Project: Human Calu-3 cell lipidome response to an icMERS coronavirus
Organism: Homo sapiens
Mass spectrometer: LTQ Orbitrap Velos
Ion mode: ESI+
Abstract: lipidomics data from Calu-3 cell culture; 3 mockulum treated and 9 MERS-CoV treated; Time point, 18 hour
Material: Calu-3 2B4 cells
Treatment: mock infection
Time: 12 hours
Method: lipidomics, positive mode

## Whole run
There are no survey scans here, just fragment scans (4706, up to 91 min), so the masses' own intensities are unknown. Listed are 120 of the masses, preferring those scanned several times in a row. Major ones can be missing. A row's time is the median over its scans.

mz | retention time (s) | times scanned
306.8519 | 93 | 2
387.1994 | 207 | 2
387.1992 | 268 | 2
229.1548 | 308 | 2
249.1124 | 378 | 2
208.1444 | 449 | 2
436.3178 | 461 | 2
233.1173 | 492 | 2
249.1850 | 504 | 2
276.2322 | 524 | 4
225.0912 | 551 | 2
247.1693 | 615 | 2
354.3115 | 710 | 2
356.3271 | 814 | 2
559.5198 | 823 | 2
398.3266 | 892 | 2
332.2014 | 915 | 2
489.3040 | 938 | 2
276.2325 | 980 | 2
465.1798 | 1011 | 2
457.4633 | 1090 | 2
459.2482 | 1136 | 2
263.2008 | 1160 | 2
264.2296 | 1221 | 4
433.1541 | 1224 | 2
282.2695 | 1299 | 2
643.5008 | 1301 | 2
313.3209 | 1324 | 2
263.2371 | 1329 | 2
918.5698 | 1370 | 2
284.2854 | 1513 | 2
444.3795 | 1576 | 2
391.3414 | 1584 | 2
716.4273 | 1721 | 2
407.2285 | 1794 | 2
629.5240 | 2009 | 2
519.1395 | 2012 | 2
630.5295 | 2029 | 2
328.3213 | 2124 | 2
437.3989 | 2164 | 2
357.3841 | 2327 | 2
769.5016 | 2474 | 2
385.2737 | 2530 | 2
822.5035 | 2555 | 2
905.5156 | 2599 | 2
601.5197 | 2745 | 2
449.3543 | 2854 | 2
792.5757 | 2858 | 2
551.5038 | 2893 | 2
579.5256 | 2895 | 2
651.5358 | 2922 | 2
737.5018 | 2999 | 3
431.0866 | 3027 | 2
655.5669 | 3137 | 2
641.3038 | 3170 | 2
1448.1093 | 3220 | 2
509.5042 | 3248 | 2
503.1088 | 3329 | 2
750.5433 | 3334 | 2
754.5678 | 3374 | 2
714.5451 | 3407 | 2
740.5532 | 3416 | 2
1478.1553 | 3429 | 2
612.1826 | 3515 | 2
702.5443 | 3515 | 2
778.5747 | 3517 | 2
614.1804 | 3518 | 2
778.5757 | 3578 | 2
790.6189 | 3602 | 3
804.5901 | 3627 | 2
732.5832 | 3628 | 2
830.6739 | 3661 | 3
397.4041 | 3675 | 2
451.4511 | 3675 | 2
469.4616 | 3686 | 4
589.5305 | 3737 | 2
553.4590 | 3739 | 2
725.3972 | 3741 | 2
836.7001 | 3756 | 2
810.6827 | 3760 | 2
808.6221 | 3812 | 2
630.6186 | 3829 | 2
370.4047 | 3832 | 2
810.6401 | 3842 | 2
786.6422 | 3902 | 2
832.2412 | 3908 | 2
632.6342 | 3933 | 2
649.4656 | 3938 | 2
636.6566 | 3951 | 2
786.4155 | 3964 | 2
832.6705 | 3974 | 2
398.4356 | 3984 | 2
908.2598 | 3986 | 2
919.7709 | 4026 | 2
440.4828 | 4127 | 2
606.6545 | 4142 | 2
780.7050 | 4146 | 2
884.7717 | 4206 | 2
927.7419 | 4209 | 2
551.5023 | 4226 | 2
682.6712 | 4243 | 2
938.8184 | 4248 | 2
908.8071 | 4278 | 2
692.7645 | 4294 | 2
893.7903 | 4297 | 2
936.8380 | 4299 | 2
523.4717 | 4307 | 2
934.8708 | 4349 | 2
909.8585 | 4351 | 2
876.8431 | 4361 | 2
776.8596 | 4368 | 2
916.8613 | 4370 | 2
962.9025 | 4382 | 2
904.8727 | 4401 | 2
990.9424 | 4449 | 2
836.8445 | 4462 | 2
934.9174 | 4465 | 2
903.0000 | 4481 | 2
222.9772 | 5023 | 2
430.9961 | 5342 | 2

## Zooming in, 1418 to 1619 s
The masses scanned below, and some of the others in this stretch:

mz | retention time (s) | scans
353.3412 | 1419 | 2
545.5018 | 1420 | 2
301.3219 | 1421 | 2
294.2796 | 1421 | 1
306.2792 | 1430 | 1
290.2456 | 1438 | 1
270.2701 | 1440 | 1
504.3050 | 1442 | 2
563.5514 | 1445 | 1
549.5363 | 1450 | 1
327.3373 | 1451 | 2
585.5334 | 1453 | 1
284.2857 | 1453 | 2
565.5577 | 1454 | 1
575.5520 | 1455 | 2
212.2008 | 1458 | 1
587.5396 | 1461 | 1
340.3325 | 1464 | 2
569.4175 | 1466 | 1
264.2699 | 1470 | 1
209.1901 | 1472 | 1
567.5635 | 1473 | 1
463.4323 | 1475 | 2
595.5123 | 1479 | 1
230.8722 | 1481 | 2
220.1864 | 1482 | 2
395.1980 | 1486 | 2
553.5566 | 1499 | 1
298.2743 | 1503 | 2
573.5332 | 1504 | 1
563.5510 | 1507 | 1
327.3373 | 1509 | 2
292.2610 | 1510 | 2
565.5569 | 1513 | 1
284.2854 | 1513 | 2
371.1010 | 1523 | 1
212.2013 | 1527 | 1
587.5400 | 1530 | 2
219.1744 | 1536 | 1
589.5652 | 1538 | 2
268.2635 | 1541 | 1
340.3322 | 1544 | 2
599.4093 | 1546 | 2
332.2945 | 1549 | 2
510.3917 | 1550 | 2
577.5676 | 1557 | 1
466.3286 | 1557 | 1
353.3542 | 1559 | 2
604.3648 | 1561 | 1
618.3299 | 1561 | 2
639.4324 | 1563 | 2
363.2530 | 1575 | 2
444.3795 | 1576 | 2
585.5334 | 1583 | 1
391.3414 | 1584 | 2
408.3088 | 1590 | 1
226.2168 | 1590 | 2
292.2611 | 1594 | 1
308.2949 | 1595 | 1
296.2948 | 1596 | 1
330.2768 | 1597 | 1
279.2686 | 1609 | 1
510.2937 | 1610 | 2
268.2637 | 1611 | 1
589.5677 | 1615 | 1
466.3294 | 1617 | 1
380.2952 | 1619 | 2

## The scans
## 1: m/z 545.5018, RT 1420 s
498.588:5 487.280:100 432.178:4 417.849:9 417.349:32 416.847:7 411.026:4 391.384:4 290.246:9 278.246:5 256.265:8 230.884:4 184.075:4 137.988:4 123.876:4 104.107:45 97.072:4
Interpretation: Tentative composition C33H66N2NaO2+. This ion alone may not settle the call. Some main peaks are unassigned, so the spectrum may be mixed.

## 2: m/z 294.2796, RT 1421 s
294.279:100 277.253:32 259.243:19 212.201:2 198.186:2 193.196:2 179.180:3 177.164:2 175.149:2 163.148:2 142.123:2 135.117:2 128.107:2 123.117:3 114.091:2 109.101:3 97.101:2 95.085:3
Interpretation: Peaks explained: 277.253 C19H33O+, 259.243 C19H31+, 109.101 C8H13+. The ion is C19H36NO+.

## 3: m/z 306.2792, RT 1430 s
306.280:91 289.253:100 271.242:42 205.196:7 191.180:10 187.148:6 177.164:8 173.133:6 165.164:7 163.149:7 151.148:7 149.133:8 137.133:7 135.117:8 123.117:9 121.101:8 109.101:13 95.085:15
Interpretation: Assigned product ions: 289.253 C20H33O+, 271.242 C20H31+. The ion is C20H36NO+.

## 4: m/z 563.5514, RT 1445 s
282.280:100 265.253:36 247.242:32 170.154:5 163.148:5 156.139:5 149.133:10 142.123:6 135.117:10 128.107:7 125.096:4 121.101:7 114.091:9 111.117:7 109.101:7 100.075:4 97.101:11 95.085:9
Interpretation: Assigned product ions: 282.280 C18H36NO+, 265.253 C18H33O+, 247.242 C18H31+. The ion is C36H71N2O2+. Likely class: Fatty Acyls.

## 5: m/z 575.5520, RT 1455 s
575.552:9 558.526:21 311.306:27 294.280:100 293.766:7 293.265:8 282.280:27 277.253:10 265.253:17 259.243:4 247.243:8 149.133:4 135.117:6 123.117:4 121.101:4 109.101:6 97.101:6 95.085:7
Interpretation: Fragment formulas: 558.526 C37H68NO2+, 311.306 C19H39N2O+, 294.280 C19H36NO+, 282.280 C18H36NO+, 277.253 C19H33O+, 265.253 C18H33O+. Likely formula C37H70N2O2 ([M+H]+, ion C37H71N2O2+).
Structure candidates for C37H70N2O2 [M+H]+, most likely first: N-[[[(E)-octadec-9-enoyl]amino]methyl]octadec-9-enamide, CCCCCCCCC=CCCCCCCCC(=O)NCNC(=O)CCCCCCCC=CCCCCCCCC 43%; something else 57%

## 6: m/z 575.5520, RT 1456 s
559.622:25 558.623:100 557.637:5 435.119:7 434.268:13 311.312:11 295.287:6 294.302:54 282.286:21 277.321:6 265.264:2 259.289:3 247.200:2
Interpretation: The ion is C37H71N2O2+. This scan alone may not settle the call. Some main peaks are unassigned, so the spectrum may be mixed.

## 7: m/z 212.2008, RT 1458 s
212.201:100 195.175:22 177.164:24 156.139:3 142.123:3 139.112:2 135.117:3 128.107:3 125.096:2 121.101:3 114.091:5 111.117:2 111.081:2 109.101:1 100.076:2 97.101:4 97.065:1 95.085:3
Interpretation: Fragment formulas: 195.175 C13H23O+, 177.164 C13H21+, 142.123 C8H16NO+, 128.107 C7H14NO+, 114.091 C6H12NO+, 97.101 C7H13+. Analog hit: delta-Tridecalactone | CCCCCCCCC1CCCC(=O)O1 | [M+H]+ | delta -0.9840 | +HN -O. That gives C13H25NO ([M+H]+). Reads as O replaced by NH (such as acid to amide). The link is tentative.

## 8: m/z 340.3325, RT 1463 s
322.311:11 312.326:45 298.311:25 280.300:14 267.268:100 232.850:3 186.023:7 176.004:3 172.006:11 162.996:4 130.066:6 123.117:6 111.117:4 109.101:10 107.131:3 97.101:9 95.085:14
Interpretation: Candidate ion formulas, none certain: C20H42N3O+, score 0.88. The first would be C20H41N3O as [M+H]+. If C20H42N3O+: assigned ions: 298.311 C19H40NO+, 280.300 C19H38N+, 267.268 C18H35O+, 95.085 C7H11+.

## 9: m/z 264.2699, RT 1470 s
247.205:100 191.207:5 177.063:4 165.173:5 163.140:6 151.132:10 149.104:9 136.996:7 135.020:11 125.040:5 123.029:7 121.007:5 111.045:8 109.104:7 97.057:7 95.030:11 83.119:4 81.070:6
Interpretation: Tentative composition C18H34N+. This scan alone may not settle the call. Some main peaks are unassigned, so the spectrum may be mixed.

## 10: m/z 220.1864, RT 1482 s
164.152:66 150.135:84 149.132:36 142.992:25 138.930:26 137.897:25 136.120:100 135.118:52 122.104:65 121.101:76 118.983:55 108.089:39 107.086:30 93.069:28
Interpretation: Unknown.

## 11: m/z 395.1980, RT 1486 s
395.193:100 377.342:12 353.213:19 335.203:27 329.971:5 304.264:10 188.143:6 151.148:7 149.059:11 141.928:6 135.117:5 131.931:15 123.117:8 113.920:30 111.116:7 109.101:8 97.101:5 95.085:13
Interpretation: Small ions: 151.148 C11H19+, 123.117 C9H15+, 109.101 C8H13+, 97.101 C7H13+, 95.085 C7H11+.

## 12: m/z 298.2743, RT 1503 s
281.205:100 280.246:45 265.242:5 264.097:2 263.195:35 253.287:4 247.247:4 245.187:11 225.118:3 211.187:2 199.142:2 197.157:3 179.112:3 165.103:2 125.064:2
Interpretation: The ion is C18H36NO2+. This scan alone may not settle the call. Some main peaks are unassigned, so the spectrum may be mixed.

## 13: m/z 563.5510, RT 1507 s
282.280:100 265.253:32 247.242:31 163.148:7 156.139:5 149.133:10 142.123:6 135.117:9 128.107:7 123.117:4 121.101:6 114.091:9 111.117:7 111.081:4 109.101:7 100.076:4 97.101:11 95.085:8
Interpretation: Assigned ions: 282.280 C18H36NO+, 265.253 C18H33O+, 247.242 C18H31+, 97.101 C7H13+. The ion is C36H71N2O2+. Likely class: Fatty Acyls.

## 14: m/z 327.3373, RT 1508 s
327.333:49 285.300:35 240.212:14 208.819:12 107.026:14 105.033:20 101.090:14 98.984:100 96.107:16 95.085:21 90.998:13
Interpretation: The ion is C20H43N2O+. This scan alone may not settle the call.

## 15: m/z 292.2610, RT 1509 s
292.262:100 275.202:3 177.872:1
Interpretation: Tentative composition C17H35NNaO+. This ion alone may not settle the call.

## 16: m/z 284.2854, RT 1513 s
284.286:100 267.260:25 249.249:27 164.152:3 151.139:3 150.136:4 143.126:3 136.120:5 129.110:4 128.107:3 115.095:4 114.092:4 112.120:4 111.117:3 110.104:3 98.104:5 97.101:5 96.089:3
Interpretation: Precursor loses NH3 to 267.260, H2O + NH3 to 249.249.

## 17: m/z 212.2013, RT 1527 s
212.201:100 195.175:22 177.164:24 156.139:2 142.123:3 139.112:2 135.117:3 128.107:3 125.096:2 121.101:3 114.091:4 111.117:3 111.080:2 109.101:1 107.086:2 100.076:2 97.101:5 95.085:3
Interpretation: Fragment formulas: 195.175 C13H23O+, 177.164 C13H21+, 142.123 C8H16NO+, 128.107 C7H14NO+, 114.091 C6H12NO+, 97.101 C7H13+. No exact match. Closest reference: delta-Tridecalactone, CCCCCCCCC1CCCC(=O)O1 ([M+H]+ 213.1849), shifted by -0.9840 (+HN -O). Likely C13H25NO, observed as [M+H]+. Reads as O replaced by NH (such as acid to amide). The link is tentative.

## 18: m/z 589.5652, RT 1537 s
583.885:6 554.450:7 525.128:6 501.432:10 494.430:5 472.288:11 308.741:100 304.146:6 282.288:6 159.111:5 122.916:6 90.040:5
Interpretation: Tentative composition C38H73N2O2+. This scan alone may not settle the call. Some main peaks are unassigned, so the spectrum may be mixed.

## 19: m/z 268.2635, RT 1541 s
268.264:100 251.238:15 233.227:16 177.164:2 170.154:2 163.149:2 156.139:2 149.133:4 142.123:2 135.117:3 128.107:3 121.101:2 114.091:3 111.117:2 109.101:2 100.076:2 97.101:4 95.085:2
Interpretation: Peaks explained: 251.238 C17H31O+, 233.227 C17H29+, 97.101 C7H13+. The ion is C17H34NO+.

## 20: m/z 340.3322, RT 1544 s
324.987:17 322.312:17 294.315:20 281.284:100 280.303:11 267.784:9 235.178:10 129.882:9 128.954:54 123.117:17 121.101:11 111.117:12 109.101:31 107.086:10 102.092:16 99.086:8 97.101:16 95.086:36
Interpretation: Small ions: 123.117 C9H15+, 109.101 C8H13+, 102.092 C5H12NO+, 97.101 C7H13+, 95.086 C7H11+.

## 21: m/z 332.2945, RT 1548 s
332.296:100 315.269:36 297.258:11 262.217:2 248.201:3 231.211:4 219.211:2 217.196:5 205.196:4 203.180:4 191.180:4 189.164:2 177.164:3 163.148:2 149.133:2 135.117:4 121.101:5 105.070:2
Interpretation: Assigned ions: 315.269 C22H35O+, 297.258 C22H33+, 217.196 C16H25+. The ion is C22H38NO+. Likely class: Fatty Acyls.

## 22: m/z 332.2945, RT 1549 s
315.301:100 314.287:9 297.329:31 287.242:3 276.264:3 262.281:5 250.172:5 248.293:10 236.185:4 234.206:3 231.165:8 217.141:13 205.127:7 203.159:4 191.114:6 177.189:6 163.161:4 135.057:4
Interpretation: Tentative composition C22H38NO+. This scan alone may not settle the call. Some main peaks are unassigned, so the spectrum may be mixed.

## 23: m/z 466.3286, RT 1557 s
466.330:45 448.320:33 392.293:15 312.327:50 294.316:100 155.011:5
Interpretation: Fragments: 448.320 C23H47NO5P+, 392.293 C20H43NO4P+, 312.327 C20H42NO+, 294.316 C20H40N+, 155.011 C3H8O5P+. Likely formula C23H48NO6P ([M+H]+, ion C23H49NO6P+). Likely class: Glycerophospholipids.

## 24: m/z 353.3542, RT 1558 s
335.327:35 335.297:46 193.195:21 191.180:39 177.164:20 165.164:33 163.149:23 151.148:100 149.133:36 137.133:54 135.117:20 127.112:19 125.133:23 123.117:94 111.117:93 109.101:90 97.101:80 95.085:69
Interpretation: Small ions: 151.148 C11H19+, 123.117 C9H15+, 111.117 C8H15+, 109.101 C8H13+, 97.101 C7H13+.

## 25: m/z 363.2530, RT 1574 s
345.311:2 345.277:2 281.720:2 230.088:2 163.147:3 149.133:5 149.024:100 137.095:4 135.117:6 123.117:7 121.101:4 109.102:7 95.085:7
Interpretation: Assigned product ions: 149.133 C11H17+, 149.024 C8H5O3+, 135.117 C10H15+, 123.117 C9H15+, 109.102 C8H13+, 95.085 C7H11+. Tentatively Diheptyl phthalate, CCCCCCCOC(=O)c1ccccc1C(=O)OCCCCCCC or a related isomer (C22H34O4, [M+H]+).

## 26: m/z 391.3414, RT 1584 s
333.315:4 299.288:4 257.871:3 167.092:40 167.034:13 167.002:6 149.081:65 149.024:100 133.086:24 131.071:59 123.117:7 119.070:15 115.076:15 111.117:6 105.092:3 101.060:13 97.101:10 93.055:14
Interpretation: Peaks explained: 167.092 C6H15O5+, 149.081 C6H13O4+, 131.071 C6H11O3+. Likely formula C22H46O5 ([M+H]+, ion C22H47O5+).
Structure candidates for C22H46O5 [M+H]+, most likely first: CC(C)CCCC(C)CCCC(C)CCCOCC(O)COCC(O)CO 28%; 3-(3-hexadecoxy-2-hydroxypropoxy)propane-1,2-diol, CCCCCCCCCCCCCCCCOCC(O)COCC(O)CO 13%; CCCCC(CC)COCC(O)COCC(O)COCC(CC)CCCC 7%; something else 52%

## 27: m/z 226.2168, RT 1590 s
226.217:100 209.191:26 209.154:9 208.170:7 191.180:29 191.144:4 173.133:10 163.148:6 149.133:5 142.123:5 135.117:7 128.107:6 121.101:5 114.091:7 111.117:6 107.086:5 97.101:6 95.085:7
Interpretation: Precursor loses NH3 to 209.191, H2O + NH3 to 191.180. Peaks explained: 209.191 C14H25O+, 191.180 C14H23+, 95.085 C7H11+. A weak lead: FA 14:1 amide, C14H27NO, [M+H]+.

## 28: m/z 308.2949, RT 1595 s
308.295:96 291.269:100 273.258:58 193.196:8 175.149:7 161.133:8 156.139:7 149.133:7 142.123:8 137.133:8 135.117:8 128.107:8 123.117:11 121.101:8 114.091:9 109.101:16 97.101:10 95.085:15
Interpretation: Peaks explained: 291.269 C20H35O+, 273.258 C20H33+, 109.101 C8H13+. The ion is C20H38NO+.

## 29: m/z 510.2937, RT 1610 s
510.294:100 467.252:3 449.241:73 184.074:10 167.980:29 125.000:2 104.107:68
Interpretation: Small ions: 104.107 C5H14NO+. Candidate ion formulas, none certain: C27H41N3NaO5+, score 0.12.

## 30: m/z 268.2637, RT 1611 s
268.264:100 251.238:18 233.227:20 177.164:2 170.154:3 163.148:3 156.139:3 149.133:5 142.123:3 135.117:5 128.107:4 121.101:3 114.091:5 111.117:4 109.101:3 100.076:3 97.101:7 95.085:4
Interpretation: Peaks explained: 251.238 C17H31O+, 233.227 C17H29+, 135.117 C10H15+, 97.101 C7H13+. The ion is C17H34NO+.

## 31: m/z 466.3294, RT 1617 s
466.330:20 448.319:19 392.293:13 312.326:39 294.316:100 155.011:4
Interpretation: Assigned product ions: 448.319 C23H47NO5P+, 312.326 C20H42NO+, 294.316 C20H40N+. Likely formula C23H48NO6P ([M+H]+, ion C23H49NO6P+). Likely class: Glycerophospholipids.

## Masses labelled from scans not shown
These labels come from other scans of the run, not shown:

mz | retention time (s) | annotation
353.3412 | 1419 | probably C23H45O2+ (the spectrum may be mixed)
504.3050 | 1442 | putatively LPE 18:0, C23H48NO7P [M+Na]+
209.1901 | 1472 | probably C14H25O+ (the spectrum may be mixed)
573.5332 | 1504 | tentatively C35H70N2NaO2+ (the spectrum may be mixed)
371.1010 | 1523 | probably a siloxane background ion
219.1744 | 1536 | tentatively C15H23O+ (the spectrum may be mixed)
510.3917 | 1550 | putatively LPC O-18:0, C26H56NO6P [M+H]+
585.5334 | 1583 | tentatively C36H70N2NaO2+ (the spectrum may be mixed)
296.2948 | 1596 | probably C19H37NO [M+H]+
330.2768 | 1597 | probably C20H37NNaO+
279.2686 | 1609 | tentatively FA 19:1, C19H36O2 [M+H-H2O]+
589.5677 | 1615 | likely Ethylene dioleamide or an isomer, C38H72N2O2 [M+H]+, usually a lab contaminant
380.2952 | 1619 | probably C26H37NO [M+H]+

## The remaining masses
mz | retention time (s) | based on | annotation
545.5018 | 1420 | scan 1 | tentatively C33H66N2NaO2+ (the spectrum may be mixed)
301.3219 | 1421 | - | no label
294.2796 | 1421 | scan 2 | C19H36NO+
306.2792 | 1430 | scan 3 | C20H36NO+
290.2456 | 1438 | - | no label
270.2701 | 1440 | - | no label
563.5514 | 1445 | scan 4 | C36H71N2O2+
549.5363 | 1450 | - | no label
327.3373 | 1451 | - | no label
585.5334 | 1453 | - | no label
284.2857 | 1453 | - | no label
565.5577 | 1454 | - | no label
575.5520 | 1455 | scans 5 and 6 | probably C37H70N2O2 [M+H]+
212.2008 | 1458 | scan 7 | probably C13H25NO [M+H]+
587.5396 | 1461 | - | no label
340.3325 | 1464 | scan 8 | no label
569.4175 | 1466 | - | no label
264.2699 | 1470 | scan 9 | tentatively C18H34N+ (the spectrum may be mixed)
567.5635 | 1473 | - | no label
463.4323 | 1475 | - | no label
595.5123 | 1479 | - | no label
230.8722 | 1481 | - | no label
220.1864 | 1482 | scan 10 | no label
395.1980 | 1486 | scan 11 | no label
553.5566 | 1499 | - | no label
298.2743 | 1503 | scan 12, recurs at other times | probably C18H36NO2+ (the spectrum may be mixed) (perhaps background, or a peak's tail)
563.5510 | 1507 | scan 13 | C36H71N2O2+
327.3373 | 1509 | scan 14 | probably C20H43N2O+
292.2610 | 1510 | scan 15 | tentatively C17H35NNaO+
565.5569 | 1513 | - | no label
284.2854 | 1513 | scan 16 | no label
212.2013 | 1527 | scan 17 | probably C13H25NO [M+H]+
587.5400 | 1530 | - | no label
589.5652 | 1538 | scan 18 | tentatively C38H73N2O2+ (the spectrum may be mixed)
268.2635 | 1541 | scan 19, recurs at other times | C17H34NO+ (perhaps background, or a peak's tail)
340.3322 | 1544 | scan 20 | no label
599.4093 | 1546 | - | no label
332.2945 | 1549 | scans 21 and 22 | C22H38NO+
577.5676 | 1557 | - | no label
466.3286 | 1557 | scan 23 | probably C23H48NO6P [M+H]+
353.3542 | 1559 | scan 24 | no label
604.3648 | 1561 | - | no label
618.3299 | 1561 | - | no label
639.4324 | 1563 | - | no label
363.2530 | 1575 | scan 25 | tentatively Diheptyl phthalate or an isomer, C22H34O4 [M+H]+, usually a lab contaminant
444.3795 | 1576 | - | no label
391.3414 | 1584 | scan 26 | probably C22H46O5 [M+H]+
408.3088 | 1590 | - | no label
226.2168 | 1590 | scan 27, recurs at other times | tentatively FA 14:1 amide, C14H27NO [M+H]+ (perhaps background, or a peak's tail)
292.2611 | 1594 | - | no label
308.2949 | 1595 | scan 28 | C20H38NO+
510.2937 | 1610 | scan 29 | no label
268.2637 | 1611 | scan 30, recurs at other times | C17H34NO+ (perhaps background, or a peak's tail)
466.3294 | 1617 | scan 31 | probably C23H48NO6P [M+H]+